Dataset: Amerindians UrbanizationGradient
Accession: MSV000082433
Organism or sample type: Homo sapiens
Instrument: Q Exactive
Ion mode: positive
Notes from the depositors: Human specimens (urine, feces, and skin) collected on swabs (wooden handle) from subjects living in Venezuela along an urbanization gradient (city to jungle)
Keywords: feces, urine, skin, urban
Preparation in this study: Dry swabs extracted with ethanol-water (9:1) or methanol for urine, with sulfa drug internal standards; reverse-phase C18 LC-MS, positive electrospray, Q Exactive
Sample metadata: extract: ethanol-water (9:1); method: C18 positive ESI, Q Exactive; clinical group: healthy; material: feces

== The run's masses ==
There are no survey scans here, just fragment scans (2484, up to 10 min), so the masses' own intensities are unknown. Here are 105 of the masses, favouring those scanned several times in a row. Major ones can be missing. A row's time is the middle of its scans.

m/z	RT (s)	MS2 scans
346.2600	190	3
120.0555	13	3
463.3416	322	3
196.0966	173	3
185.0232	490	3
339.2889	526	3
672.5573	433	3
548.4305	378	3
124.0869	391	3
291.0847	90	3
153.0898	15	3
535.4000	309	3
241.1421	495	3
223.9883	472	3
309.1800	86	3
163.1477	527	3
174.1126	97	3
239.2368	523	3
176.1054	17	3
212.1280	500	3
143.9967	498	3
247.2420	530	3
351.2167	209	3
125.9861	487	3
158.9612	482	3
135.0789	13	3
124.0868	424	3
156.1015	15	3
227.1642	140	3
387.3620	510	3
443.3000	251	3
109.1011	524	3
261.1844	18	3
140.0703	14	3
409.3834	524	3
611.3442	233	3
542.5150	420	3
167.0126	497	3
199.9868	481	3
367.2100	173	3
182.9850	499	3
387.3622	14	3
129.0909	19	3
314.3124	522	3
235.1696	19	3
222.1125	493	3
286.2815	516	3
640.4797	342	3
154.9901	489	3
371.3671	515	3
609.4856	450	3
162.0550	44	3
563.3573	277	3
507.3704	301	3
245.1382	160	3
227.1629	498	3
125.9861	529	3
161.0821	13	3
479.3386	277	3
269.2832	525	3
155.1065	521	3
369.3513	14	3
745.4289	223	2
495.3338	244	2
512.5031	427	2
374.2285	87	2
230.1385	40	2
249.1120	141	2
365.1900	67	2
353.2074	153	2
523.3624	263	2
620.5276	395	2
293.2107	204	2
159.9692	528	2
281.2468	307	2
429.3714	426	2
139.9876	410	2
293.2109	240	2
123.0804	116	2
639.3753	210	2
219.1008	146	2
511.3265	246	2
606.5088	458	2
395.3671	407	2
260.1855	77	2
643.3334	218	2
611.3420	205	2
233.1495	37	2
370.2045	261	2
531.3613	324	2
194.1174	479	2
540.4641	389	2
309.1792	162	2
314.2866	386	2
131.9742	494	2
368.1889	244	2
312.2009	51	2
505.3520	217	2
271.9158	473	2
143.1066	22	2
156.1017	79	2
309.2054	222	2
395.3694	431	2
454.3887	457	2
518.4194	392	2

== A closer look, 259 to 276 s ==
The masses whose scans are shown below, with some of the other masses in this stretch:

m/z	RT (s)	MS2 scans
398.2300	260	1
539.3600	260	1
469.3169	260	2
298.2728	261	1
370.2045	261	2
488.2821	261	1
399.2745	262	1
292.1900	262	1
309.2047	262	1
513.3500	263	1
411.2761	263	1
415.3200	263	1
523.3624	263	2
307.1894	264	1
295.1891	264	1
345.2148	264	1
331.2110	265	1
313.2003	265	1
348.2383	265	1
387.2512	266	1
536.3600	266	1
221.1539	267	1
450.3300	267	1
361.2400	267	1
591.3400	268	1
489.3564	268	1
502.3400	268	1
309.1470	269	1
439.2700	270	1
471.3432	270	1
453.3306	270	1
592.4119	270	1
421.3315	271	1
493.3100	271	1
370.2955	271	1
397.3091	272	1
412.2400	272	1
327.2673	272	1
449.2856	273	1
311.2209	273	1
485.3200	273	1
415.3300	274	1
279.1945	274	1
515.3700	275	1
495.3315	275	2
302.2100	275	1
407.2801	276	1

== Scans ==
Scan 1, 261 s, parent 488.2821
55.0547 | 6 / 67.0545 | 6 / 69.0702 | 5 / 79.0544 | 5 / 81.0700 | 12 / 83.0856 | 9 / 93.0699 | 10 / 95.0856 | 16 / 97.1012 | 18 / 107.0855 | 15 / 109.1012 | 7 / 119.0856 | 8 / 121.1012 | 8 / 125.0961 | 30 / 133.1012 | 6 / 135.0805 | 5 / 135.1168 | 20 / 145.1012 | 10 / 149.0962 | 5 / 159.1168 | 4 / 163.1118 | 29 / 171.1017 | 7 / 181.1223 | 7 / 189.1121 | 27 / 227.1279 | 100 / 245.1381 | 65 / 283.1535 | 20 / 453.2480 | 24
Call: Likely formula C24H38O9 ([M+NH4]+, ion C24H42NO9+). This ion alone may not settle the call.
Assigned peaks:
  55.0547 C4H7+
  67.0545 C5H7+
  69.0702 C5H9+
  79.0544 C6H7+
  81.0700 C6H9+
  83.0856 C6H11+
  93.0699 C7H9+
  95.0856 C7H11+
  97.1012 C7H13+
  107.0855 C8H11+
  109.1012 C8H13+
  119.0856 C9H11+
  125.0961 C8H13O+
  135.0805 C9H11O+
  145.1012 C11H13+
  149.0962 C10H13O+
  159.1168 C12H15+
  163.1118 C11H15O+
  171.1017 C9H15O3+
  181.1223 C11H17O2+
  189.1121 C9H17O4+
  227.1279 C12H19O4+
  245.1381 C12H21O5+
  283.1535 C15H23O5+
  453.2480 C24H37O8+ loss of H2O + NH3

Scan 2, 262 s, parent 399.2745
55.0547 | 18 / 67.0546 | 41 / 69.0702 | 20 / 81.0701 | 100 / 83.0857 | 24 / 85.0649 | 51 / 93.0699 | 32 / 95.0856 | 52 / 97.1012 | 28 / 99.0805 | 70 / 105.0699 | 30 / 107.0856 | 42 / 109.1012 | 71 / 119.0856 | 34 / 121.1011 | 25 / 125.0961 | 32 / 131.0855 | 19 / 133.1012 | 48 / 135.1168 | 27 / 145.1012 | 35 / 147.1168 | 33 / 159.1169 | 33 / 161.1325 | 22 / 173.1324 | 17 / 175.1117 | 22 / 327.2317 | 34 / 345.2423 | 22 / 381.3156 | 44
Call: Likely formula C22H38O6 ([M+H]+, ion C22H39O6+).
Assigned peaks:
  55.0547 C4H7+
  67.0546 C5H7+
  69.0702 C5H9+
  81.0701 C6H9+
  83.0857 C6H11+
  85.0649 C5H9O+
  93.0699 C7H9+
  95.0856 C7H11+
  97.1012 C7H13+
  99.0805 C6H11O+
  105.0699 C8H9+
  107.0856 C8H11+
  109.1012 C8H13+
  119.0856 C9H11+
  125.0961 C8H13O+
  131.0855 C10H11+
  145.1012 C11H13+
  147.1168 C11H15+
  159.1169 C12H15+
  161.1325 C12H17+
  173.1324 C13H17+
  175.1117 C12H15O+
  327.2317 C22H31O2+
  345.2423 C22H33O3+ loss of 3 H2O

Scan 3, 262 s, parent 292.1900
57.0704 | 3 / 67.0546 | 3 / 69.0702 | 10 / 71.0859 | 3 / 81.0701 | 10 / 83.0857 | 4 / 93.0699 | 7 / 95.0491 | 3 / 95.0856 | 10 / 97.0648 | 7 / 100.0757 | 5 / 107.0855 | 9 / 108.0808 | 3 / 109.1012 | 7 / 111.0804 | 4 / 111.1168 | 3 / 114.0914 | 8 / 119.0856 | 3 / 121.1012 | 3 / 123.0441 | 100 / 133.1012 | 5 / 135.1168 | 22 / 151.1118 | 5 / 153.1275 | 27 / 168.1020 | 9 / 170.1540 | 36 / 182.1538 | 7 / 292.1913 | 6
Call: [M+H]+ of C17H25NO3; best candidate, uncertain: N-[(3,4-dihydroxyphenyl)methyl]-8-methylnon-6-enamide, CC(C)C=CCCCCC(=O)NCc1ccc(O)c(O)c1.
Possible structures for C17H25NO3 [M+H]+ (probability):
  N-[(3,4-dihydroxyphenyl)methyl]-8-methylnon-6-enamide, CC(C)C=CCCCCC(=O)NCc1ccc(O)c(O)c1: 0.60
  other: 0.40
Assigned peaks:
  69.0702 C5H9+
  81.0701 C6H9+
  83.0857 C6H11+
  93.0699 C7H9+ loss of C10H17NO3
  95.0856 C7H11+ loss of C10H15NO3
  97.0648 C6H9O+ loss of C11H17NO2
  100.0757 C5H10NO+ loss of C12H16O2
  107.0855 C8H11+ loss of C9H15NO3
  109.1012 C8H13+ loss of C9H13NO3
  114.0914 C6H12NO+ loss of C11H14O2
  123.0441 C7H7O2+ loss of C10H19NO
  151.1118 C10H15O+ loss of C7H11NO2
  153.1275 C10H17O+ loss of C7H9NO2
  168.1020 C9H14NO2+ loss of C8H12O
  170.1540 C10H20NO+ loss of C7H6O2
  182.1538 C11H20NO+ loss of C6H6O2
  292.1913 C17H26NO3+ precursor

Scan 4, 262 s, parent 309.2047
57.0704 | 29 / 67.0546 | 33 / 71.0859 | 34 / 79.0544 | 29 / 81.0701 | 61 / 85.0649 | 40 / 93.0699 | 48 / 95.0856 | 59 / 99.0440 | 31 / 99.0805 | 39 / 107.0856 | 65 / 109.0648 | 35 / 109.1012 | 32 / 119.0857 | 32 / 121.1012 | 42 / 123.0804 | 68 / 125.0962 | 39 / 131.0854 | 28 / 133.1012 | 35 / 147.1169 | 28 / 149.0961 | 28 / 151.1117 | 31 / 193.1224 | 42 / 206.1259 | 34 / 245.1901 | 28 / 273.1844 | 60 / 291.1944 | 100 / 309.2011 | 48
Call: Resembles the [M+H-H2O]+ spectrum of FA 18:3;O2 (m/z 293.2111); the precursor differs by +O. 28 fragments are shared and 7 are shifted. That gives C18H29O4+. Most simply an extra oxygen (hydroxylated or oxidized form), position undetermined. Treat the relationship as a lead only.
Assigned peaks:
  67.0546 C5H7+
  79.0544 C6H7+
  81.0701 C6H9+
  85.0649 C5H9O+
  93.0699 C7H9+
  95.0856 C7H11+
  99.0440 C5H7O2+
  99.0805 C6H11O+
  107.0856 C8H11+
  109.0648 C7H9O+
  109.1012 C8H13+
  119.0857 C9H11+ loss of C9H18O4
  123.0804 C8H11O+ loss of C10H18O3
  125.0962 C8H13O+ loss of C10H16O3
  131.0854 C10H11+ loss of C8H18O4
  147.1169 C11H15+ loss of C7H14O4
  149.0961 C10H13O+ loss of C8H16O3
  151.1117 C10H15O+ loss of C8H14O3
  193.1224 C12H17O2+ loss of C6H12O2
  291.1944 C18H27O3+ loss of H2O

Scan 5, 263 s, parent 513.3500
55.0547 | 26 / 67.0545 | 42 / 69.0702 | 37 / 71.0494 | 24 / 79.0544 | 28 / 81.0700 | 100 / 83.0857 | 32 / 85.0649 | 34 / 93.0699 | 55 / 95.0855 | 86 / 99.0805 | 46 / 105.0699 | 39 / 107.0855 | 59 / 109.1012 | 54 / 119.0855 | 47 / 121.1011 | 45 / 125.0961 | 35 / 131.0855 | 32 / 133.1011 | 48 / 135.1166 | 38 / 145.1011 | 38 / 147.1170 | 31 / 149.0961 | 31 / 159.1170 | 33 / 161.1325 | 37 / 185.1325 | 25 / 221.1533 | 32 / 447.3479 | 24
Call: By mass alone: 161.1325 C12H17+, 159.1170 C12H15+, 147.1170 C11H15+, 145.1011 C11H13+, 131.0855 C10H11+, 119.0855 C9H11+, 109.1012 C8H13+, 107.0855 C8H11+, 105.0699 C8H9+, 95.0855 C7H11+, 93.0699 C7H9+, 83.0857 C6H11+, 81.0700 C6H9+, 79.0544 C6H7+, 69.0702 C5H9+, 67.0545 C5H7+, 55.0547 C4H7+.

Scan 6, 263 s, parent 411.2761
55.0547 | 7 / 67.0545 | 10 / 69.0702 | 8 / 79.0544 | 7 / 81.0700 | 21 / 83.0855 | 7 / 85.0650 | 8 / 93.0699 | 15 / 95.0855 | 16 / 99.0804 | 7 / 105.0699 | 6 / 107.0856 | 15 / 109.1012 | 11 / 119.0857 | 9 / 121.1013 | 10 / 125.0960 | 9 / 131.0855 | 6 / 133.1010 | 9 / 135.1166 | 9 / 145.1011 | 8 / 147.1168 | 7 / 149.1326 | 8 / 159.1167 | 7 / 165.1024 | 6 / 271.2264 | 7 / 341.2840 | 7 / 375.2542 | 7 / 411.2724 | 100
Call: Best ion formula, uncertain: C23H39O6+. This scan alone may not settle the call.
Assigned peaks:
  55.0547 C4H7+
  67.0545 C5H7+
  69.0702 C5H9+
  79.0544 C6H7+
  81.0700 C6H9+
  83.0855 C6H11+
  85.0650 C5H9O+
  93.0699 C7H9+
  95.0855 C7H11+
  99.0804 C6H11O+
  105.0699 C8H9+
  107.0856 C8H11+
  109.1012 C8H13+
  119.0857 C9H11+
  125.0960 C8H13O+
  131.0855 C10H11+
  145.1011 C11H13+
  147.1168 C11H15+
  149.1326 C11H17+
  159.1167 C12H15+
  271.2264 C16H31O3+ loss of C7H8O3
  375.2542 C23H35O4+ loss of 2 H2O
  411.2724 C23H39O6+ precursor

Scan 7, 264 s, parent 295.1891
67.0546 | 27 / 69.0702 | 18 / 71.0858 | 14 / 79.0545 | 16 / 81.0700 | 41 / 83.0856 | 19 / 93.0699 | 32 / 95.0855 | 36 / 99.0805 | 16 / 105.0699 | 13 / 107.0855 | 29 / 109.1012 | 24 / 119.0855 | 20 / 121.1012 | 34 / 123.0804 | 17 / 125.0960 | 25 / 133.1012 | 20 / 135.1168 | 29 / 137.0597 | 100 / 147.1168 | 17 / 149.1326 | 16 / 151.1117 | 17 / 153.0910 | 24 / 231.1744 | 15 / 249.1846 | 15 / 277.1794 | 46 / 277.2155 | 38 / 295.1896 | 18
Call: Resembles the [M+H-2H2O]+ spectrum of FA 18:2;O3 (m/z 293.2111); the precursor differs by +O -CH2. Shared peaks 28, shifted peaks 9. That gives C17H27O4+. The link is tentative.
Assigned peaks:
  67.0546 C5H7+
  69.0702 C5H9+
  79.0545 C6H7+
  81.0700 C6H9+
  83.0856 C6H11+
  93.0699 C7H9+
  95.0855 C7H11+
  99.0805 C6H11O+ loss of C11H16O3
  105.0699 C8H9+ loss of C9H18O4
  107.0855 C8H11+ loss of C9H16O4
  109.1012 C8H13+ loss of C9H14O4
  119.0855 C9H11+ loss of C8H16O4
  123.0804 C8H11O+ loss of C9H16O3
  125.0960 C8H13O+ loss of C9H14O3
  137.0597 C8H9O2+ loss of C9H18O2
  147.1168 C11H15+ loss of C6H12O4
  149.1326 C11H17+ loss of C6H10O4
  151.1117 C10H15O+ loss of C7H12O3
  153.0910 C9H13O2+ loss of C8H14O2
  231.1744 C16H23O+ loss of CH2O2 + H2O
  249.1846 C16H25O2+ loss of CH2O2
  277.1794 C17H25O3+ loss of H2O
  295.1896 C17H27O4+ precursor

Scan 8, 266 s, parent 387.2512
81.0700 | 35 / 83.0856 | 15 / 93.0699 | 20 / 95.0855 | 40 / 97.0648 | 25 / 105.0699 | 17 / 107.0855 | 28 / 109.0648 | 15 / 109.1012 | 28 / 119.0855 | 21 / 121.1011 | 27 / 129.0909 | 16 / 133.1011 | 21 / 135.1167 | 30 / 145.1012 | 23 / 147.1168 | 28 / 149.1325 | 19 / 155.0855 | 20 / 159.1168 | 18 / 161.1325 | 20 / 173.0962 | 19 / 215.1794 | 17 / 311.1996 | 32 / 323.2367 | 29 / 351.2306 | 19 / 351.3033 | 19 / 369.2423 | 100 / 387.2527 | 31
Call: Best ion formula, uncertain: C24H35O4+.
Assigned peaks:
  81.0700 C6H9+
  83.0856 C6H11+
  93.0699 C7H9+
  95.0855 C7H11+
  97.0648 C6H9O+
  105.0699 C8H9+
  107.0855 C8H11+
  109.0648 C7H9O+
  109.1012 C8H13+
  119.0855 C9H11+
  129.0909 C7H13O2+
  145.1012 C11H13+
  147.1168 C11H15+
  149.1325 C11H17+
  155.0855 C12H11+
  159.1168 C12H15+
  161.1325 C12H17+
  173.0962 C12H13O+
  215.1794 C16H23+ loss of C8H12O4
  311.1996 C21H27O2+ loss of C3H8O2
  323.2367 C23H31O+ loss of CH2O2 + H2O
  351.2306 C24H31O2+ loss of 2 H2O
  369.2423 C24H33O3+ loss of H2O
  387.2527 C24H35O4+ precursor

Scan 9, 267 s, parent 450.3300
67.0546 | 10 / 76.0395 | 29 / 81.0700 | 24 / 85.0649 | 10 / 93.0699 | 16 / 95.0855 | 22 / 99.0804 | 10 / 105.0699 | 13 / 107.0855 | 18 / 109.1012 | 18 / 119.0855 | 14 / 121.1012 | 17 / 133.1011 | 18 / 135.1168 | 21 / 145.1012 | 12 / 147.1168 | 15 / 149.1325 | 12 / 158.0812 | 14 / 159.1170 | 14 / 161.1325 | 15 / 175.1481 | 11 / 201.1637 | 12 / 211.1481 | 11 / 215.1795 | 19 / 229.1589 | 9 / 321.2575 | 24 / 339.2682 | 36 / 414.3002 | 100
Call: By mass alone: 161.1325 C12H17+, 159.1170 C12H15+, 149.1325 C11H17+, 147.1168 C11H15+, 145.1012 C11H13+, 119.0855 C9H11+, 109.1012 C8H13+, 107.0855 C8H11+, 105.0699 C8H9+, 95.0855 C7H11+, 93.0699 C7H9+, 81.0700 C6H9+, 76.0395 C2H6NO2+, 67.0546 C5H7+.

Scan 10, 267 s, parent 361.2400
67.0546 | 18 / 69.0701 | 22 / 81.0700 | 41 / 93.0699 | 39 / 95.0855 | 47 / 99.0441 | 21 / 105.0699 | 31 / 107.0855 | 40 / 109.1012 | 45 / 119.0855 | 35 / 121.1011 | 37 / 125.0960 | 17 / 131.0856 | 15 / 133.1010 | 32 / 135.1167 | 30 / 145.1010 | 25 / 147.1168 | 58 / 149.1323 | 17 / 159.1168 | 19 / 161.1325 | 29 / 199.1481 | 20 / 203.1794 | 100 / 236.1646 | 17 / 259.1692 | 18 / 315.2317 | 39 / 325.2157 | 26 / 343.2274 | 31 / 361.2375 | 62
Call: Ion formula C22H33O4+; adduct and structure open.
Assigned peaks:
  67.0546 C5H7+
  69.0701 C5H9+
  81.0700 C6H9+
  93.0699 C7H9+
  95.0855 C7H11+
  99.0441 C5H7O2+
  105.0699 C8H9+
  107.0855 C8H11+
  109.1012 C8H13+
  119.0855 C9H11+
  125.0960 C8H13O+
  131.0856 C10H11+
  145.1010 C11H13+
  147.1168 C11H15+
  149.1323 C11H17+
  159.1168 C12H15+
  161.1325 C12H17+
  199.1481 C15H19+ loss of C7H14O4
  203.1794 C15H23+ loss of C7H10O4
  259.1692 C17H23O2+ loss of C5H10O2
  315.2317 C21H31O2+ loss of CH2O2
  325.2157 C22H29O2+ loss of 2 H2O
  343.2274 C22H31O3+ loss of H2O
  361.2375 C22H33O4+ precursor

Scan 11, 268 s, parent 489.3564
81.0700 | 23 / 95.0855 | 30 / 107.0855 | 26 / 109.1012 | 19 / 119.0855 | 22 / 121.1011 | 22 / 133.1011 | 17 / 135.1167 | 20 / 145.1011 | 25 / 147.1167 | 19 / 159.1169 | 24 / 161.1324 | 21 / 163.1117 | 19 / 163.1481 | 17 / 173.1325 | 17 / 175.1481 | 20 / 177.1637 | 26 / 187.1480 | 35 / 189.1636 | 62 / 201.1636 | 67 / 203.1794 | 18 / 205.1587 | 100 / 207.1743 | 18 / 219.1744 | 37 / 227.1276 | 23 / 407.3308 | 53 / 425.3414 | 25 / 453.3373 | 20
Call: [M+H]+ of C30H48O5: euscaphic acid, CC1CCC2(C(=O)O)CCC3(C)C(=CCC4C5(C)CC(O)C(O)C(C)(C)C5CCC43C)C2C1(C)O, or an isomer much like it.
Possible structures for C30H48O5 [M+H]+ (probability):
  euscaphic acid, CC1CCC2(C(=O)O)CCC3(C)C(=CCC4C5(C)CC(O)C(O)C(C)(C)C5CCC43C)C2C1(C)O: 0.48
  arjunic acid, CC1(C)CCC2(C(=O)O)CCC3(C)C(=CCC4C5(C)CC(O)C(O)C(C)(C)C5CCC43C)C2C1O: 0.07
  CC(C(=O)O)C1(O)CCC2C3=CCC4C5(C)CC(O)C(O)C(C)(C)C5CCC4(C)C3(C)CCC21C: 0.04
  CC1(C)CCC2(C(=O)O)CCC3(C)C(=CCC4C5(C)CC(O)C(O)C(C)(C)C5CCC43C)C2(O)C1: 0.04
  other: 0.37
Assigned peaks:
  81.0700 C6H9+
  95.0855 C7H11+
  107.0855 C8H11+
  109.1012 C8H13+
  119.0855 C9H11+
  145.1011 C11H13+
  147.1167 C11H15+
  159.1169 C12H15+
  161.1324 C12H17+
  163.1117 C11H15O+
  163.1481 C12H19+
  173.1325 C13H17+
  175.1481 C13H19+
  177.1637 C13H21+
  187.1480 C14H19+
  189.1636 C14H21+
  201.1636 C15H21+
  203.1794 C15H23+
  205.1587 C14H21O+
  207.1743 C14H23O+
  219.1744 C15H23O+
  227.1276 C12H19O4+
  407.3308 C29H43O+
  425.3414 C29H45O2+ loss of CH2O2 + H2O
  453.3373 C30H45O3+ loss of 2 H2O

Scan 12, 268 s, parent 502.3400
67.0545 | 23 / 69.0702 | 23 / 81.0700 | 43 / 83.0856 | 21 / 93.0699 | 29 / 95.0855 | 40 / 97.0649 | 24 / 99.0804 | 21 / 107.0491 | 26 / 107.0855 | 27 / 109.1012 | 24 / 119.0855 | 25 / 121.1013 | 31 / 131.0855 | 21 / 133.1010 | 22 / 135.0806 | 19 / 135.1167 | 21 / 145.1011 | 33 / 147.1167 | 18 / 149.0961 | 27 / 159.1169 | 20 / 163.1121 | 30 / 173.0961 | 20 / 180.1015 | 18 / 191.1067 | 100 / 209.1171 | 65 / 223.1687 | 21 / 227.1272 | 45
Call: Likely formula C26H44O8 ([M+NH4]+, ion C26H48NO8+).
Possible structures for C26H44O8 [M+NH4]+ (probability):
  Pseudomonic acid C, CC(=CC(=O)OCCCCCCCCC(=O)O)CC1OCC(CC=CC(C)C(C)O)C(O)C1O: 0.20
  CC(=CC(=O)CCCCCCCCC(=O)O)CC1OCC(CC2OC2C(C)C(C)O)C(O)C1O: 0.09
  other: 0.71
Assigned peaks:
  67.0545 C5H7+
  69.0702 C5H9+
  81.0700 C6H9+
  83.0856 C6H11+
  93.0699 C7H9+
  95.0855 C7H11+
  97.0649 C6H9O+
  99.0804 C6H11O+
  107.0491 C7H7O+
  107.0855 C8H11+
  109.1012 C8H13+
  119.0855 C9H11+
  131.0855 C10H11+
  135.0806 C9H11O+
  145.1011 C11H13+
  147.1167 C11H15+
  149.0961 C10H13O+
  159.1169 C12H15+
  163.1121 C11H15O+
  173.0961 C12H13O+
  180.1015 C10H14NO2+
  191.1067 C12H15O2+
  209.1171 C12H17O3+
  223.1687 C14H23O2+
  227.1272 C12H19O4+

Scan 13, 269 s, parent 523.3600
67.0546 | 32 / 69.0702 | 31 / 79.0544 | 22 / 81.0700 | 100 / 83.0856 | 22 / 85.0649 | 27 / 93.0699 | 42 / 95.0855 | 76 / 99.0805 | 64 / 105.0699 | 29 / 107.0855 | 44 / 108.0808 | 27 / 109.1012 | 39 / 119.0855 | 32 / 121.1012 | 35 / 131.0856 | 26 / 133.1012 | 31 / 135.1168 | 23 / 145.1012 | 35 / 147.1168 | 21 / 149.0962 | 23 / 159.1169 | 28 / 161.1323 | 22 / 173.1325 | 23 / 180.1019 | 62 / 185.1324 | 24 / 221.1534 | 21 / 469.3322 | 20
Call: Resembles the [M+H]+ spectrum of 2alpha,3beta,12alpha,21,24(R),25-Hexahydroxylanost-8-ene (CC(C)(O)C(O)CCC(CO)C1CCC2(C)C3=C(CC(O)C12C)C1(C)CC(O)C(O)C(C)(C)C1CC3, m/z 509.3837); the precursor differs by +O -H2. (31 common, 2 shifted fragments) That gives C30H50O7 ([M+H]+). The scaffold is a hypothesis.
Assigned peaks:
  67.0546 C5H7+
  69.0702 C5H9+
  79.0544 C6H7+
  81.0700 C6H9+
  83.0856 C6H11+
  85.0649 C5H9O+
  93.0699 C7H9+
  95.0855 C7H11+
  105.0699 C8H9+
  107.0855 C8H11+
  109.1012 C8H13+
  119.0855 C9H11+
  131.0856 C10H11+
  145.1012 C11H13+
  147.1168 C11H15+
  149.0962 C10H13O+
  159.1169 C12H15+
  161.1323 C12H17+
  173.1325 C13H17+
  185.1324 C14H17+

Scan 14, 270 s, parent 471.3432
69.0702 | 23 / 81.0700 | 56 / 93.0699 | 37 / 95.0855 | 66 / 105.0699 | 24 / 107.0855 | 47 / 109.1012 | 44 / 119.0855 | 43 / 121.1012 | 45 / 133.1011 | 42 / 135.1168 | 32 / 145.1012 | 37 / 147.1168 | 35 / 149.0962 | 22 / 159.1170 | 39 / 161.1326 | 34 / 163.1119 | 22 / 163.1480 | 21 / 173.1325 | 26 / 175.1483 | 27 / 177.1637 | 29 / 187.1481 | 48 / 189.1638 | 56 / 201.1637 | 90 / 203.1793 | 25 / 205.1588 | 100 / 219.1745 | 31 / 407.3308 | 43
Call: Comes out with scan 11, and the two masses fit one molecule, C30H48O5, as [M+H]+ there and [M+H-H2O]+ here. That would make the ion C30H47O4+.
Assigned peaks:
  69.0702 C5H9+
  81.0700 C6H9+
  93.0699 C7H9+
  95.0855 C7H11+
  105.0699 C8H9+
  107.0855 C8H11+
  109.1012 C8H13+
  119.0855 C9H11+
  145.1012 C11H13+
  147.1168 C11H15+
  149.0962 C10H13O+
  159.1170 C12H15+
  161.1326 C12H17+
  163.1119 C11H15O+
  163.1480 C12H19+
  173.1325 C13H17+
  175.1483 C13H19+
  177.1637 C13H21+
  187.1481 C14H19+
  189.1638 C14H21+
  201.1637 C15H21+
  203.1793 C15H23+
  205.1588 C14H21O+
  219.1745 C15H23O+
  407.3308 C29H43O+ loss of CH2O2 + H2O

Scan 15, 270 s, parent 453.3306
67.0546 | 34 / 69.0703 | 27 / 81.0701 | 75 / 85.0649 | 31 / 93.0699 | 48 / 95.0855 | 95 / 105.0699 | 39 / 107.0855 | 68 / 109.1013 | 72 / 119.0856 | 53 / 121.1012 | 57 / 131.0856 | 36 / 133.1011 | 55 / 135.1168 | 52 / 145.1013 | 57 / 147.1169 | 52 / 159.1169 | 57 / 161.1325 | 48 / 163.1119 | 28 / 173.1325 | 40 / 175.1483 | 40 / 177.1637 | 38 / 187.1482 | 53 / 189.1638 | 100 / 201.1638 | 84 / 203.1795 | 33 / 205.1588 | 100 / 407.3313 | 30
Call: Best formula C28H46O3 as [M+Na]+; not identified further.
Assigned peaks:
  67.0546 C5H7+
  69.0703 C5H9+
  81.0701 C6H9+
  85.0649 C5H9O+
  93.0699 C7H9+
  95.0855 C7H11+
  105.0699 C8H9+
  107.0855 C8H11+
  109.1013 C8H13+
  119.0856 C9H11+
  131.0856 C10H11+
  145.1013 C11H13+
  147.1169 C11H15+
  159.1169 C12H15+
  161.1325 C12H17+
  163.1119 C11H15O+
  173.1325 C13H17+
  175.1483 C13H19+
  177.1637 C13H21+
  187.1482 C14H19+
  189.1638 C14H21+
  201.1638 C15H21+
  203.1795 C15H23+
  205.1588 C14H21O+
  407.3313 C27H44NaO+ loss of CH2O2

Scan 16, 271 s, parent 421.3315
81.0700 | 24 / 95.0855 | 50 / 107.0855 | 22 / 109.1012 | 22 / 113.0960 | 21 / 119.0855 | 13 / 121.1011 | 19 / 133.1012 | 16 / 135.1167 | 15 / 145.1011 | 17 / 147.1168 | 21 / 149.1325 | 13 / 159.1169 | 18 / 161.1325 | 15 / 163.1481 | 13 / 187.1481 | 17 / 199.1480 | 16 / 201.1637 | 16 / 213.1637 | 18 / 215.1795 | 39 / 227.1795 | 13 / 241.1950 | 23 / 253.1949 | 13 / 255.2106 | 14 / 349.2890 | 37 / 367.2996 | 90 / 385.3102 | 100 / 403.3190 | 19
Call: Ion formula C26H45O4+; adduct and structure open.
Assigned peaks:
  81.0700 C6H9+
  95.0855 C7H11+
  107.0855 C8H11+
  109.1012 C8H13+
  113.0960 C7H13O+
  119.0855 C9H11+
  145.1011 C11H13+
  147.1168 C11H15+
  149.1325 C11H17+
  159.1169 C12H15+
  161.1325 C12H17+
  163.1481 C12H19+
  187.1481 C14H19+
  199.1480 C15H19+
  201.1637 C15H21+
  213.1637 C16H21+
  215.1795 C16H23+
  227.1795 C17H23+
  349.2890 C26H37+
  367.2996 C26H39O+ loss of 3 H2O
  385.3102 C26H41O2+ loss of 2 H2O
  403.3190 C26H43O3+ loss of H2O

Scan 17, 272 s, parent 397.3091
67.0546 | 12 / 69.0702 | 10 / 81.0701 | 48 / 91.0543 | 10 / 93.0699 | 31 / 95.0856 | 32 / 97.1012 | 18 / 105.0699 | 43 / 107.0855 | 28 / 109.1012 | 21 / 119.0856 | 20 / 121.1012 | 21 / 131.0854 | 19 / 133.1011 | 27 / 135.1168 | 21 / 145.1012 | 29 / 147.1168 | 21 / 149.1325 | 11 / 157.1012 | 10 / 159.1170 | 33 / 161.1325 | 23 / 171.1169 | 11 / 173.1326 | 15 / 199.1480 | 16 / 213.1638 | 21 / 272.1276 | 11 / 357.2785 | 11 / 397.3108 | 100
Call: Ion formula C27H41O2+; adduct and structure open. Likely class: Steroids and steroid derivatives.
Assigned peaks:
  67.0546 C5H7+
  69.0702 C5H9+
  81.0701 C6H9+
  91.0543 C7H7+
  93.0699 C7H9+
  95.0856 C7H11+
  97.1012 C7H13+
  105.0699 C8H9+
  107.0855 C8H11+
  109.1012 C8H13+
  119.0856 C9H11+
  131.0854 C10H11+
  145.1012 C11H13+
  147.1168 C11H15+
  149.1325 C11H17+
  157.1012 C12H13+
  159.1170 C12H15+
  161.1325 C12H17+
  171.1169 C13H15+
  173.1326 C13H17+
  199.1480 C15H19+ loss of C12H22O2
  213.1638 C16H21+ loss of C11H20O2
  357.2785 C24H37O2+ loss of C3H4
  397.3108 C27H41O2+ precursor

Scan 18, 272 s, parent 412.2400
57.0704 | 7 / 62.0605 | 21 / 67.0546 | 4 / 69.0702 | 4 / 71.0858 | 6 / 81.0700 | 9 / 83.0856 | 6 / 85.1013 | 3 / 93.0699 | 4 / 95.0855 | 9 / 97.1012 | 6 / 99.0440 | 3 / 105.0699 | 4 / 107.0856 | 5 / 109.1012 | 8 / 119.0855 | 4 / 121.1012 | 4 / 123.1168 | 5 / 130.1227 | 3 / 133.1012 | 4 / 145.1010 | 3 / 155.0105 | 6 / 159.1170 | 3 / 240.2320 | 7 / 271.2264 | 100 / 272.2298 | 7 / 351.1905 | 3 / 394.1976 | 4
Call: By mass alone: 123.1168 C9H15+, 109.1012 C8H13+, 97.1012 C7H13+, 95.0855 C7H11+, 83.0856 C6H11+, 81.0700 C6H9+, 71.0858 C5H11+, 62.0605 C2H8NO+, 57.0704 C4H9+.

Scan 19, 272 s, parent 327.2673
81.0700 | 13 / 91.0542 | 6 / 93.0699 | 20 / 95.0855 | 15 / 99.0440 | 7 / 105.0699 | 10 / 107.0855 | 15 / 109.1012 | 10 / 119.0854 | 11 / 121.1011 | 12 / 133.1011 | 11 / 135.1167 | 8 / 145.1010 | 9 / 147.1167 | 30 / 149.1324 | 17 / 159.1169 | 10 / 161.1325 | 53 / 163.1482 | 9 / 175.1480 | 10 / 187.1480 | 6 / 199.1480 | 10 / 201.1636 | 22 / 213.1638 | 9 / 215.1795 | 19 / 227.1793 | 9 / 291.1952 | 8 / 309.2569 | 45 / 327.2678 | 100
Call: Ion formula C23H35O+; adduct and structure open.
Assigned peaks:
  81.0700 C6H9+
  91.0542 C7H7+
  93.0699 C7H9+
  95.0855 C7H11+
  105.0699 C8H9+
  107.0855 C8H11+
  109.1012 C8H13+
  119.0854 C9H11+
  145.1010 C11H13+ loss of C12H22O
  147.1167 C11H15+ loss of C12H20O
  149.1324 C11H17+ loss of C12H18O
  159.1169 C12H15+ loss of C11H20O
  161.1325 C12H17+ loss of C11H18O
  163.1482 C12H19+ loss of C11H16O
  175.1480 C13H19+ loss of C10H16O
  187.1480 C14H19+ loss of C9H16O
  199.1480 C15H19+ loss of C8H16O
  201.1636 C15H21+ loss of C8H14O
  213.1638 C16H21+ loss of C7H14O
  215.1795 C16H23+ loss of C7H12O
  227.1793 C17H23+ loss of C6H12O
  309.2569 C23H33+ loss of H2O
  327.2678 C23H35O+ precursor

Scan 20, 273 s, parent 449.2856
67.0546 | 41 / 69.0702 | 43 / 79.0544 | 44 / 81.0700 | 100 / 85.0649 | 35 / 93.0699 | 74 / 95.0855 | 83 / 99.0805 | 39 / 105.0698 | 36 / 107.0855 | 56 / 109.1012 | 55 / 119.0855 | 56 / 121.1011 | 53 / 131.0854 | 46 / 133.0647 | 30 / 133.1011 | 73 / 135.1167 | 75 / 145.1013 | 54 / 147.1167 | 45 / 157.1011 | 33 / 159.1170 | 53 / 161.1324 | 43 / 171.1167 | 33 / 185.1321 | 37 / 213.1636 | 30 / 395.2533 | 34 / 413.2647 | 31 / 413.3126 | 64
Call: Ion formula C26H41O6+; adduct and structure open.
Assigned peaks:
  67.0546 C5H7+
  69.0702 C5H9+
  79.0544 C6H7+
  81.0700 C6H9+
  85.0649 C5H9O+
  93.0699 C7H9+
  95.0855 C7H11+
  99.0805 C6H11O+
  105.0698 C8H9+
  107.0855 C8H11+
  109.1012 C8H13+
  119.0855 C9H11+
  131.0854 C10H11+
  133.0647 C9H9O+
  145.1013 C11H13+
  147.1167 C11H15+
  157.1011 C12H13+
  159.1170 C12H15+
  161.1324 C12H17+
  171.1167 C13H15+
  185.1321 C14H17+
  213.1636 C16H21+

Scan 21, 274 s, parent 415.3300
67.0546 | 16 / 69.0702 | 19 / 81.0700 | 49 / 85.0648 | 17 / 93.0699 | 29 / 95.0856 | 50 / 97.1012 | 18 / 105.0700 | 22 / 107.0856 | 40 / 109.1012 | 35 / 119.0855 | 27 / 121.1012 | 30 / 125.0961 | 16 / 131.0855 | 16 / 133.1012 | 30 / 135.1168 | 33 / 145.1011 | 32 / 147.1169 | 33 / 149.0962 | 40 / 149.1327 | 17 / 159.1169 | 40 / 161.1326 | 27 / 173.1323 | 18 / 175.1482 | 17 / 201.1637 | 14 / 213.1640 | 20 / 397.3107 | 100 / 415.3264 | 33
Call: By mass alone: 173.1323 C13H17+, 161.1326 C12H17+, 159.1169 C12H15+, 149.1327 C11H17+, 147.1169 C11H15+, 145.1011 C11H13+, 131.0855 C10H11+, 119.0855 C9H11+, 109.1012 C8H13+, 107.0856 C8H11+, 105.0700 C8H9+, 97.1012 C7H13+, 95.0856 C7H11+, 93.0699 C7H9+, 81.0700 C6H9+, 69.0702 C5H9+, 67.0546 C5H7+.

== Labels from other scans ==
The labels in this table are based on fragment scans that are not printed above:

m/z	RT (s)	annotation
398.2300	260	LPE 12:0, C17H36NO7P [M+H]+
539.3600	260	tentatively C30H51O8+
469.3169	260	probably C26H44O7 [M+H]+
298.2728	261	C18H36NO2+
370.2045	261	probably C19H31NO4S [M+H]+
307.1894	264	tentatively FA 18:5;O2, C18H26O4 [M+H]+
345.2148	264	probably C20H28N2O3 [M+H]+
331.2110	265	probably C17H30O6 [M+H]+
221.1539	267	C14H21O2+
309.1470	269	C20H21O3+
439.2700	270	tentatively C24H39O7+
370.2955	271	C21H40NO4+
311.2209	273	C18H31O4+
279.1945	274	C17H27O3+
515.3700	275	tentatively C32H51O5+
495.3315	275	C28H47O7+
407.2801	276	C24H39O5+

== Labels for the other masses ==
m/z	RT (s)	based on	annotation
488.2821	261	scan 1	probably C24H38O9 [M+NH4]+
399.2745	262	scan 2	probably C22H38O6 [M+H]+
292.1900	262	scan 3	tentatively N-[(3,4-dihydroxyphenyl)methyl]-8-methylnon-6-enamide, C17H25NO3 [M+H]+
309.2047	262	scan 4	C18H29O4+
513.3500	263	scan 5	unknown
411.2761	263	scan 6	tentatively C23H39O6+
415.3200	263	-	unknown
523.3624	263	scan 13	probably C30H50O7 [M+H]+
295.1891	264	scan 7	C17H27O4+
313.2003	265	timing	probably [M+H-H2O]+ of the molecule that gives 331.2110 (C17H30O6)
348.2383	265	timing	probably [M+NH4]+ of the molecule that gives 331.2110 (C17H30O6)
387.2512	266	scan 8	tentatively C24H35O4+
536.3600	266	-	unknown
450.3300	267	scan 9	unknown
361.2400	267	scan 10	C22H33O4+
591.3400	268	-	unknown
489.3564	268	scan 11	euscaphic acid or an isomer, C30H48O5 [M+H]+
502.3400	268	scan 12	probably C26H44O8 [M+NH4]+
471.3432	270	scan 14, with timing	probably [M+H-H2O]+ of the molecule that gives 489.3564 (euscaphic acid or an isomer)
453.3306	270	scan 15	probably C28H46O3 [M+Na]+
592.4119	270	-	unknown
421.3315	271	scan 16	C26H45O4+
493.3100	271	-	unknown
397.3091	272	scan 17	C27H41O2+
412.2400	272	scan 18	unknown
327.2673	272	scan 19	C23H35O+
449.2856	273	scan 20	C26H41O6+
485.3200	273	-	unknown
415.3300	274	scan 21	unknown
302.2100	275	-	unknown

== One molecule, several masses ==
- At 265 s, 3 masses probably come from one molecule, C17H30O6: 331.2110 [M+H]+, 348.2383 [M+NH4]+ and 313.2003 [M+H-H2O]+.
- At 268 s, 2 masses probably come from one molecule, euscaphic acid or an isomer (C30H48O5): 489.3564 [M+H]+ and 471.3432 [M+H-H2O]+.